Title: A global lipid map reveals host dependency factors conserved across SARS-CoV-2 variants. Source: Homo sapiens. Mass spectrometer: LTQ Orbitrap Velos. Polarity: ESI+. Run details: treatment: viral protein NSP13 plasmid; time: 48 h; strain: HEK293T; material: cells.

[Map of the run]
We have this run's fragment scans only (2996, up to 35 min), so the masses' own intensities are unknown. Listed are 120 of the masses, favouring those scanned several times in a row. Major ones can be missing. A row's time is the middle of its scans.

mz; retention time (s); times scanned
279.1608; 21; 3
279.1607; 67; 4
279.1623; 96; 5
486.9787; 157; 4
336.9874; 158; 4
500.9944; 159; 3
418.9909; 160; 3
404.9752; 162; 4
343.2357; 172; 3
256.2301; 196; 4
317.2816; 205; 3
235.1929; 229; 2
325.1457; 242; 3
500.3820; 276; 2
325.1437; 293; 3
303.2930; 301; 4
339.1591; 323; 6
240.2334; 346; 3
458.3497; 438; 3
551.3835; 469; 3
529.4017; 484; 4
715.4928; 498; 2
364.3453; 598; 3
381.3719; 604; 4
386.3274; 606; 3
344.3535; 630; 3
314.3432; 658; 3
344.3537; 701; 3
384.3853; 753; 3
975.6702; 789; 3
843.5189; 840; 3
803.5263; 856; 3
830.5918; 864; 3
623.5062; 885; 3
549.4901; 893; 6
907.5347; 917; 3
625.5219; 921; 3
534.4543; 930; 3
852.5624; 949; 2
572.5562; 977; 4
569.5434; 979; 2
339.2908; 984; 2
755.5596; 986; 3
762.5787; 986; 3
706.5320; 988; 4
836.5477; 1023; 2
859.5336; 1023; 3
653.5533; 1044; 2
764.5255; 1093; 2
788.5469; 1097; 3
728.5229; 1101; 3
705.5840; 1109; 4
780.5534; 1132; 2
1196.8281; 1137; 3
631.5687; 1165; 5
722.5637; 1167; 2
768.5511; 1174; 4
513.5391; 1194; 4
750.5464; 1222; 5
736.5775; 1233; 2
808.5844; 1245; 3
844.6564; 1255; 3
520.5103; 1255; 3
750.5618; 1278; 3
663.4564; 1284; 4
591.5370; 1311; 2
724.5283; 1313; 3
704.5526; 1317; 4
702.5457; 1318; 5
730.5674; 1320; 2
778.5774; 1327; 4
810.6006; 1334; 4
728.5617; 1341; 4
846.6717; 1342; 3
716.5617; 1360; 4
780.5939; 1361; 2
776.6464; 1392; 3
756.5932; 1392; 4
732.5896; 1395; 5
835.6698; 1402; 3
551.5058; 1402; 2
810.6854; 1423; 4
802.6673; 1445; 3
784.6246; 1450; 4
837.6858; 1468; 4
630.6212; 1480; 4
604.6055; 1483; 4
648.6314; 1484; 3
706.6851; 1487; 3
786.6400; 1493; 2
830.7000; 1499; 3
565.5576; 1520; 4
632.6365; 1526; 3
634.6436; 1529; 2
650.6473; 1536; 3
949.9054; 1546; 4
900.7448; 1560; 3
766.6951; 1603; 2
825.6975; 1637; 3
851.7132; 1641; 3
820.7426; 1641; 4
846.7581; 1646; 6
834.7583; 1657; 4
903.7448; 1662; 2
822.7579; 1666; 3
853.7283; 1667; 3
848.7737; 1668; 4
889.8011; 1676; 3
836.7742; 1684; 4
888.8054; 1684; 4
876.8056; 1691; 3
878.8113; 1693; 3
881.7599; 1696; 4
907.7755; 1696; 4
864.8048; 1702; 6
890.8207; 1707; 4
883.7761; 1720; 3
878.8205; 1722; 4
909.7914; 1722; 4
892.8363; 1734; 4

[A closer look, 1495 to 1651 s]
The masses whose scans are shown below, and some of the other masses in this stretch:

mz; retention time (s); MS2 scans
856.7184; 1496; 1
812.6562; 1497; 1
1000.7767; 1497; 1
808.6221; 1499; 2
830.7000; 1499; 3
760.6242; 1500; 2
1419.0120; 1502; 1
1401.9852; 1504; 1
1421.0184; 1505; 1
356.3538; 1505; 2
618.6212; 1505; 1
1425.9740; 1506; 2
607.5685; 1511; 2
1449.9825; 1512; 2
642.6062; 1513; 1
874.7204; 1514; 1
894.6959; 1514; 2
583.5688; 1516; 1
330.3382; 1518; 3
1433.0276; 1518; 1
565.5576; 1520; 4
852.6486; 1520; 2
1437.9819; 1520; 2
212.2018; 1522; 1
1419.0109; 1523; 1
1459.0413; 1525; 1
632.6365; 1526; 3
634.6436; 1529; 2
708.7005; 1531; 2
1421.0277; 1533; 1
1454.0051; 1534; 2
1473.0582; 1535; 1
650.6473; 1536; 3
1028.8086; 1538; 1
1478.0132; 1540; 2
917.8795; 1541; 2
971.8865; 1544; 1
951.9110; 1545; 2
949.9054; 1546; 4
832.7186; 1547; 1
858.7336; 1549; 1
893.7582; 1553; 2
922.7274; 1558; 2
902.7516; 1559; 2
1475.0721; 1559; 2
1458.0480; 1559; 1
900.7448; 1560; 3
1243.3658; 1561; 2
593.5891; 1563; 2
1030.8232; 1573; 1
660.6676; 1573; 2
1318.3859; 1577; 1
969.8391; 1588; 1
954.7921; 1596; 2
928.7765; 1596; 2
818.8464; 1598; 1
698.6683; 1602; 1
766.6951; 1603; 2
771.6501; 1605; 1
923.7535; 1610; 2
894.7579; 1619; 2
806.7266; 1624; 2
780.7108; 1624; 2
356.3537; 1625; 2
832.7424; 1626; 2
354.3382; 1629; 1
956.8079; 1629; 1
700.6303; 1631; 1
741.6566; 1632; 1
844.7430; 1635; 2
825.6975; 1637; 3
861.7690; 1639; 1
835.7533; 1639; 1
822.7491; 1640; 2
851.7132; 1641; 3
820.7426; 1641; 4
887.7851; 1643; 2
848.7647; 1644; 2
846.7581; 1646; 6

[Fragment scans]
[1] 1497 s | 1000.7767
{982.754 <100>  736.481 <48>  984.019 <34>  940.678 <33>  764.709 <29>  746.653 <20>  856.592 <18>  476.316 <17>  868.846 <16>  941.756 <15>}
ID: Ion formula probably C60H107NO8P+.

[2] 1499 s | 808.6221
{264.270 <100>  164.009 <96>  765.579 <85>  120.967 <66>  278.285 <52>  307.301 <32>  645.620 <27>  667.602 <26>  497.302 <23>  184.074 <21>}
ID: Ion formula probably C47H87NO7P+. This scan alone may not settle the call.
Assigned peaks: m/z 645.620 C43H81O3+; m/z 307.301 C21H39O+; m/z 278.285 C19H36N+; m/z 264.270 C18H34N+; m/z 184.074 C5H15NO4P+

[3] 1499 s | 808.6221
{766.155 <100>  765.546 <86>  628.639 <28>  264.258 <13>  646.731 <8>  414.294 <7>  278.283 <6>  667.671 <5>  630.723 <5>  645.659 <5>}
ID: Ion formula probably C47H87NO7P+. This scan alone may not settle the call. Some main peaks are unassigned, so the spectrum may be mixed.

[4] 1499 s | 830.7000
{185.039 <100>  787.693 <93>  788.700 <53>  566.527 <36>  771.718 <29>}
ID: Ion formula C48H97NO7P+; adduct and structure open. This scan alone may not settle the call.

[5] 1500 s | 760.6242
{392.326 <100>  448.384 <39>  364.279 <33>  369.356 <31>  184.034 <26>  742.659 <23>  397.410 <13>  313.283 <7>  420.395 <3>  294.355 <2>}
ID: Ion formula probably C43H87NO7P+. This scan alone may not settle the call.

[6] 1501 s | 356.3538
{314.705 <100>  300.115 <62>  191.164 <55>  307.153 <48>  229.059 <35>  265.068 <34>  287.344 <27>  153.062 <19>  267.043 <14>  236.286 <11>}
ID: Ion formula probably C22H46NO2+. Some main peaks are unassigned, so the spectrum may be mixed.

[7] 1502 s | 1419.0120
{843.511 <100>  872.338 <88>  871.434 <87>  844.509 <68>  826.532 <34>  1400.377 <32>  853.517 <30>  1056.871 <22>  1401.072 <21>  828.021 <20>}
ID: Ion formula probably C77H146NO17P2+. Some main peaks are unassigned, so the spectrum may be mixed.

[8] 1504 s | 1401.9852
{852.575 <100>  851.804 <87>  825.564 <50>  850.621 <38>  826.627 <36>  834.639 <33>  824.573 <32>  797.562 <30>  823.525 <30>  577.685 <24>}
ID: Ion formula probably C77H143O17P2+. This ion alone may not settle the call. Some main peaks are unassigned, so the spectrum may be mixed.

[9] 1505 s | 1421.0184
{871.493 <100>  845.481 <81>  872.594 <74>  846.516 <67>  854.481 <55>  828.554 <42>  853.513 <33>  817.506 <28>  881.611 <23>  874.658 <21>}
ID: Ion formula probably C77H146NO17P2+. The selected precursor is its M+2 isotope peak.

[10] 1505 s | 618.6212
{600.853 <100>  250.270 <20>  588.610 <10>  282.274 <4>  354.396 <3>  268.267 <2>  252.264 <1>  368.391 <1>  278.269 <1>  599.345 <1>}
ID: Ion formula probably C41H80NO2+. This scan alone may not settle the call. Some main peaks are unassigned, so the spectrum may be mixed.

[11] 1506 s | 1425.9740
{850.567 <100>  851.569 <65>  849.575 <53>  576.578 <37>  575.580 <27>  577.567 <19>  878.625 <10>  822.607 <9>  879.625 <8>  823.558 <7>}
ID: Ion formula probably C77H142NaO17P2+. The selected precursor is its M+2 isotope peak.

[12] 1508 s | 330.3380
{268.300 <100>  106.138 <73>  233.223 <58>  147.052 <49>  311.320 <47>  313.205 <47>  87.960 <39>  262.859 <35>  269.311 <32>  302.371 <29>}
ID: Ion formula C20H44NO2+; adduct and structure open. Some main peaks are unassigned, so the spectrum may be mixed.

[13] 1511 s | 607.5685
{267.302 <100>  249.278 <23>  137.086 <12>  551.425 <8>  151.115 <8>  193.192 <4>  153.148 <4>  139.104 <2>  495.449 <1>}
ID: Ion formula C39H75O4+; adduct and structure open. This scan alone may not settle the call.

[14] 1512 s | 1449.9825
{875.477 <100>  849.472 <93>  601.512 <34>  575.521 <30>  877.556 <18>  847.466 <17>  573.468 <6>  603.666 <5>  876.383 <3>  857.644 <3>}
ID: Ion formula probably C79H144NaO17P2+. This ion alone may not settle the call. Some main peaks are unassigned, so the spectrum may be mixed.

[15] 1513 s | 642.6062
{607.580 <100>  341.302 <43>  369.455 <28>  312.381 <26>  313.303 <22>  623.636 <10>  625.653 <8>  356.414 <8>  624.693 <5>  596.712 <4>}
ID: Ion formula probably C39H80NO5+. Some main peaks are unassigned, so the spectrum may be mixed.

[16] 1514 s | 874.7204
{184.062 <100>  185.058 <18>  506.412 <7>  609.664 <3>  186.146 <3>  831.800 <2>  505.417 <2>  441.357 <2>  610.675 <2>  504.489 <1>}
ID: Ion formula probably C50H99NO8P+. The selected precursor is its M+2 isotope peak.

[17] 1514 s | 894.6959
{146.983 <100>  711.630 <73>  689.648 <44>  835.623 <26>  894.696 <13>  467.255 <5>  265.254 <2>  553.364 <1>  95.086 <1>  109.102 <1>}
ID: Probably PC 42:1, C50H98NO8P, as [M+Na]+. This ion alone may not settle the call.
Assigned peaks: m/z 894.696 C50H98NNaO8P+ (precursor); m/z 835.623 C47H89NaO8P+; m/z 689.648 C45H85O4+; m/z 467.255 C23H41NaO6P+; m/z 146.983 C2H5NaO4P+

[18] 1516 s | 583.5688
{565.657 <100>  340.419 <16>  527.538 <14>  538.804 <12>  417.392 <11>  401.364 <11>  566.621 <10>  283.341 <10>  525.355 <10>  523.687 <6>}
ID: Ion formula probably C37H75O4+. This scan alone may not settle the call. Some main peaks are unassigned, so the spectrum may be mixed.

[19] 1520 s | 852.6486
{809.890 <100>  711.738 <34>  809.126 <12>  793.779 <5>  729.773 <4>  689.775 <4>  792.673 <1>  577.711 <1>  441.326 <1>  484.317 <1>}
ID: Ion formula C47H92NNaO8P+; adduct and structure open. This scan alone may not settle the call. Some main peaks are unassigned, so the spectrum may be mixed.

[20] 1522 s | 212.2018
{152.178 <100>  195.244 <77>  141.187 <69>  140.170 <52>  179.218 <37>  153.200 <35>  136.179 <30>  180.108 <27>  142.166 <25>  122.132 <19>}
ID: Ion formula probably C13H26NO+. Some main peaks are unassigned, so the spectrum may be mixed.

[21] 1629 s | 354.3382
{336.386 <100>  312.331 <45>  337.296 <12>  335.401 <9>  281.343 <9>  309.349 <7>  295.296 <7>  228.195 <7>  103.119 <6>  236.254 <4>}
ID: Ion formula probably C22H44NO2+. This scan alone may not settle the call. Some main peaks are unassigned, so the spectrum may be mixed.

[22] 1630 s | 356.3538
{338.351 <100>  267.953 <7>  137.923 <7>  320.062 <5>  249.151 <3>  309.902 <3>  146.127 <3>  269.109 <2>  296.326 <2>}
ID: Ion formula C22H46NO2+; adduct and structure open. Some main peaks are unassigned, so the spectrum may be mixed.

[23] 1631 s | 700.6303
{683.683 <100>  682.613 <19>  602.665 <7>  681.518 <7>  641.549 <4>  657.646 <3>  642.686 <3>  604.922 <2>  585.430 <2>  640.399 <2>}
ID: Ion formula probably C42H86NO4S+. This scan alone may not settle the call. Some main peaks are unassigned, so the spectrum may be mixed.

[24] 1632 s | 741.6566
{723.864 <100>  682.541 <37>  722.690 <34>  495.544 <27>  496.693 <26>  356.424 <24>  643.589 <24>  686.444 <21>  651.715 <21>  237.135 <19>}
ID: Ion formula probably C44H89N2O4S+. This ion alone may not settle the call.

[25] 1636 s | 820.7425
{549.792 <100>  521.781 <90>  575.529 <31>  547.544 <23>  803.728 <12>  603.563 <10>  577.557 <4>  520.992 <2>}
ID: Ion formula probably C51H98NO6+. Some main peaks are unassigned, so the spectrum may be mixed.

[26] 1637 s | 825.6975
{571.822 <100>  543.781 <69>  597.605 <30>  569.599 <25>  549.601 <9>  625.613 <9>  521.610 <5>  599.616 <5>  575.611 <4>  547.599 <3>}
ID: Ion formula C51H94NaO6+; adduct and structure open. This scan alone may not settle the call. Some main peaks are unassigned, so the spectrum may be mixed.

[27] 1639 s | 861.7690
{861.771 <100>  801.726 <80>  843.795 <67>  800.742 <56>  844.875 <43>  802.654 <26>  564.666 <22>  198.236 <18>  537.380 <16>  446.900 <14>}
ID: Ion formula probably C53H101N2O6+. This ion alone may not settle the call.

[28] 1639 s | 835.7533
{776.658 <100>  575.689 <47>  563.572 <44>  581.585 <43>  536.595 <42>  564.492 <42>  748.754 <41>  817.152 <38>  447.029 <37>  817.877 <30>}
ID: Ion formula probably C51H99N2O6+. This ion alone may not settle the call.

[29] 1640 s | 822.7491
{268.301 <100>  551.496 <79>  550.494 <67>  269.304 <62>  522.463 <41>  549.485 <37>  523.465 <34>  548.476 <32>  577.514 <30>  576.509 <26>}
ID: Ion formula probably C51H98NO6+. The selected precursor is its M+2 isotope peak.

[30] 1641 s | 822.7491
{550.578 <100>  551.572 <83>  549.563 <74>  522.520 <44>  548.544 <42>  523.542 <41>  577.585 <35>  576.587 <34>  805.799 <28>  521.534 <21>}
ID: Ion formula probably C51H98NO6+. The selected precursor is its M+2 isotope peak.

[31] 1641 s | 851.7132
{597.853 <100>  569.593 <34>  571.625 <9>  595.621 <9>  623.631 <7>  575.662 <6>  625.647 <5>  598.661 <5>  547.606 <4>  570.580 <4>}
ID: Ion formula C53H96NaO6+; adduct and structure open. This scan alone may not settle the call. Some main peaks are unassigned, so the spectrum may be mixed.

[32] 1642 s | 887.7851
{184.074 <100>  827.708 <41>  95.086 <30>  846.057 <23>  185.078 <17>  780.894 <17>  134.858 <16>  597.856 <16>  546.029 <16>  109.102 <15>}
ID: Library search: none. Formula: undetermined. Low-mass fragments fit 109.102 C8H13+, 95.086 C7H11+.

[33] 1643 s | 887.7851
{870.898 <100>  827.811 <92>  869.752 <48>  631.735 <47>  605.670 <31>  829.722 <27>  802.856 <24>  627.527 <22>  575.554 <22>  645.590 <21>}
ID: Ion formula probably C55H103N2O6+. This ion alone may not settle the call.

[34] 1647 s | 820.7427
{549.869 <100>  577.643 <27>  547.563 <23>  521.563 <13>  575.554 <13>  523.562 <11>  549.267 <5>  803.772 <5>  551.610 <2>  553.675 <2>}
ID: Ion formula C51H98NO6+; adduct and structure open. This scan alone may not settle the call. Some main peaks are unassigned, so the spectrum may be mixed.

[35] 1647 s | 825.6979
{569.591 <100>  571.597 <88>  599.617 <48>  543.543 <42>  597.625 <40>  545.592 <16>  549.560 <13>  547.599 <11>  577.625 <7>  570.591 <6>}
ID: Ion formula C51H94NaO6+; adduct and structure open. This scan alone may not settle the call.

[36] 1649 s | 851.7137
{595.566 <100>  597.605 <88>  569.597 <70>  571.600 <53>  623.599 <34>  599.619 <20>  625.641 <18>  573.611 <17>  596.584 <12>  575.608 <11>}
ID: Ion formula C53H96NaO6+; adduct and structure open. This scan alone may not settle the call.

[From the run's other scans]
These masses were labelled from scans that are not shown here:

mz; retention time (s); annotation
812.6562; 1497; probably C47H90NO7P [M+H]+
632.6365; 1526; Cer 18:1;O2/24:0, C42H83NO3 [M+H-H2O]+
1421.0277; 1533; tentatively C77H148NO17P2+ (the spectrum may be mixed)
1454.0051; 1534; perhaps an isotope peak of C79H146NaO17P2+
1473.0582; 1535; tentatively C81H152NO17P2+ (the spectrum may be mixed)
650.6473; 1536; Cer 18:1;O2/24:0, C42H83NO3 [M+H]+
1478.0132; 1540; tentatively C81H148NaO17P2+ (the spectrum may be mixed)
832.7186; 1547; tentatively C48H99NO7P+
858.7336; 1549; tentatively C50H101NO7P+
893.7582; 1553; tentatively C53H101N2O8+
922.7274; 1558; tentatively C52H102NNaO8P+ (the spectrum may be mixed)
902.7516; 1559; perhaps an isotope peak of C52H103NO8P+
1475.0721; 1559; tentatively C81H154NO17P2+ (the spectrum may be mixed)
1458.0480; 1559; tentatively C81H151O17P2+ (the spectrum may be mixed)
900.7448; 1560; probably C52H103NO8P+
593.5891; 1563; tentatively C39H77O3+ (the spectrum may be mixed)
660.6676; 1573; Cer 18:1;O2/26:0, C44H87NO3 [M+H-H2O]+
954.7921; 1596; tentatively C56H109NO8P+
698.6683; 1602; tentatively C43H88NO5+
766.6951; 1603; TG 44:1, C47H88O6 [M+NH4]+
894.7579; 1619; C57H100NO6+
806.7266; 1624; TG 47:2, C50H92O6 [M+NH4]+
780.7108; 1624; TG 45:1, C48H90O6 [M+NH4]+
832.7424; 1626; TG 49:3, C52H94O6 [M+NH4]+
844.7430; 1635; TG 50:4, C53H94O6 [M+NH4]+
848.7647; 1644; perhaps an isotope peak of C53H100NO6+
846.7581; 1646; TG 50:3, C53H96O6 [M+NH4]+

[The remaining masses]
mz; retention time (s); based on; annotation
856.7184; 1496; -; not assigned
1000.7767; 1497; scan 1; tentatively C60H107NO8P+
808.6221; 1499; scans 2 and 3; tentatively C47H87NO7P+
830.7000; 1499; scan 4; probably C48H97NO7P+
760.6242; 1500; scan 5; tentatively C43H87NO7P+
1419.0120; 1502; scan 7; tentatively C77H146NO17P2+ (the spectrum may be mixed)
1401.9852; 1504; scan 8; tentatively C77H143O17P2+ (the spectrum may be mixed)
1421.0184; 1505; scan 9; perhaps an isotope peak of C77H146NO17P2+
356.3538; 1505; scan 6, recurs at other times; tentatively C22H46NO2+ (the spectrum may be mixed) (perhaps background, or a peak's tail)
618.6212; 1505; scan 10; tentatively C41H80NO2+ (the spectrum may be mixed)
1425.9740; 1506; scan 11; perhaps an isotope peak of C77H142NaO17P2+
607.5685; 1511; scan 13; probably C39H75O4+
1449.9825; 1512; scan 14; tentatively C79H144NaO17P2+ (the spectrum may be mixed)
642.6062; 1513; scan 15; tentatively C39H80NO5+ (the spectrum may be mixed)
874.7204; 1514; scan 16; perhaps an isotope peak of C50H99NO8P+
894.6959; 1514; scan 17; likely PC 42:1, C50H98NO8P [M+Na]+
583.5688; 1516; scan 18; tentatively C37H75O4+ (the spectrum may be mixed)
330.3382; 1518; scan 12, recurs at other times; probably C20H44NO2+ (the spectrum may be mixed) (perhaps background, or a peak's tail)
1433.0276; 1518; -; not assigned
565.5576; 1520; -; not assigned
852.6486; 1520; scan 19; probably C47H92NNaO8P+ (the spectrum may be mixed)
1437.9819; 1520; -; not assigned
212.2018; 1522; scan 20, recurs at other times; tentatively C13H26NO+ (the spectrum may be mixed) (perhaps background, or a peak's tail)
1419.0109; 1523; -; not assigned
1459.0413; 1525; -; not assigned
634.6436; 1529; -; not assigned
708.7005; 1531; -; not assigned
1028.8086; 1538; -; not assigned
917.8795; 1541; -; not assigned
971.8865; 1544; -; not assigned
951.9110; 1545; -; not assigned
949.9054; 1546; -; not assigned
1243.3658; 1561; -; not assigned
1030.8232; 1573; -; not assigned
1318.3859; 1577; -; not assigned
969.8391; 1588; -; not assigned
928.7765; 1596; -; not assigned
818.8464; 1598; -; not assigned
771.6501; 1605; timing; probably [M+Na]+ of the molecule that gives 766.6951 (TG 44:1)
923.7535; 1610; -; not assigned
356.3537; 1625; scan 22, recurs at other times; probably C22H46NO2+ (the spectrum may be mixed) (perhaps background, or a peak's tail)
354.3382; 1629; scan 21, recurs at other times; tentatively C22H44NO2+ (the spectrum may be mixed) (perhaps background, or a peak's tail)
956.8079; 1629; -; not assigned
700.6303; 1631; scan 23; tentatively C42H86NO4S+ (the spectrum may be mixed)
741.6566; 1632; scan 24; tentatively C44H89N2O4S+
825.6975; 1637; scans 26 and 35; probably C51H94NaO6+ (the spectrum may be mixed)
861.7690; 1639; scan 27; tentatively C53H101N2O6+
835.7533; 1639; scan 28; tentatively C51H99N2O6+
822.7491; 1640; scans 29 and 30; perhaps an isotope peak of C51H98NO6+
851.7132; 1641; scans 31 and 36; probably C53H96NaO6+ (the spectrum may be mixed)
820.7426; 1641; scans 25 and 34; tentatively C51H98NO6+ (the spectrum may be mixed)
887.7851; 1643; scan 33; tentatively C55H103N2O6+

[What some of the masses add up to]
- At 1603 s, 2 masses probably come from one molecule, TG 44:1 (C47H88O6): 766.6951 [M+NH4]+ and 771.6501 [M+Na]+.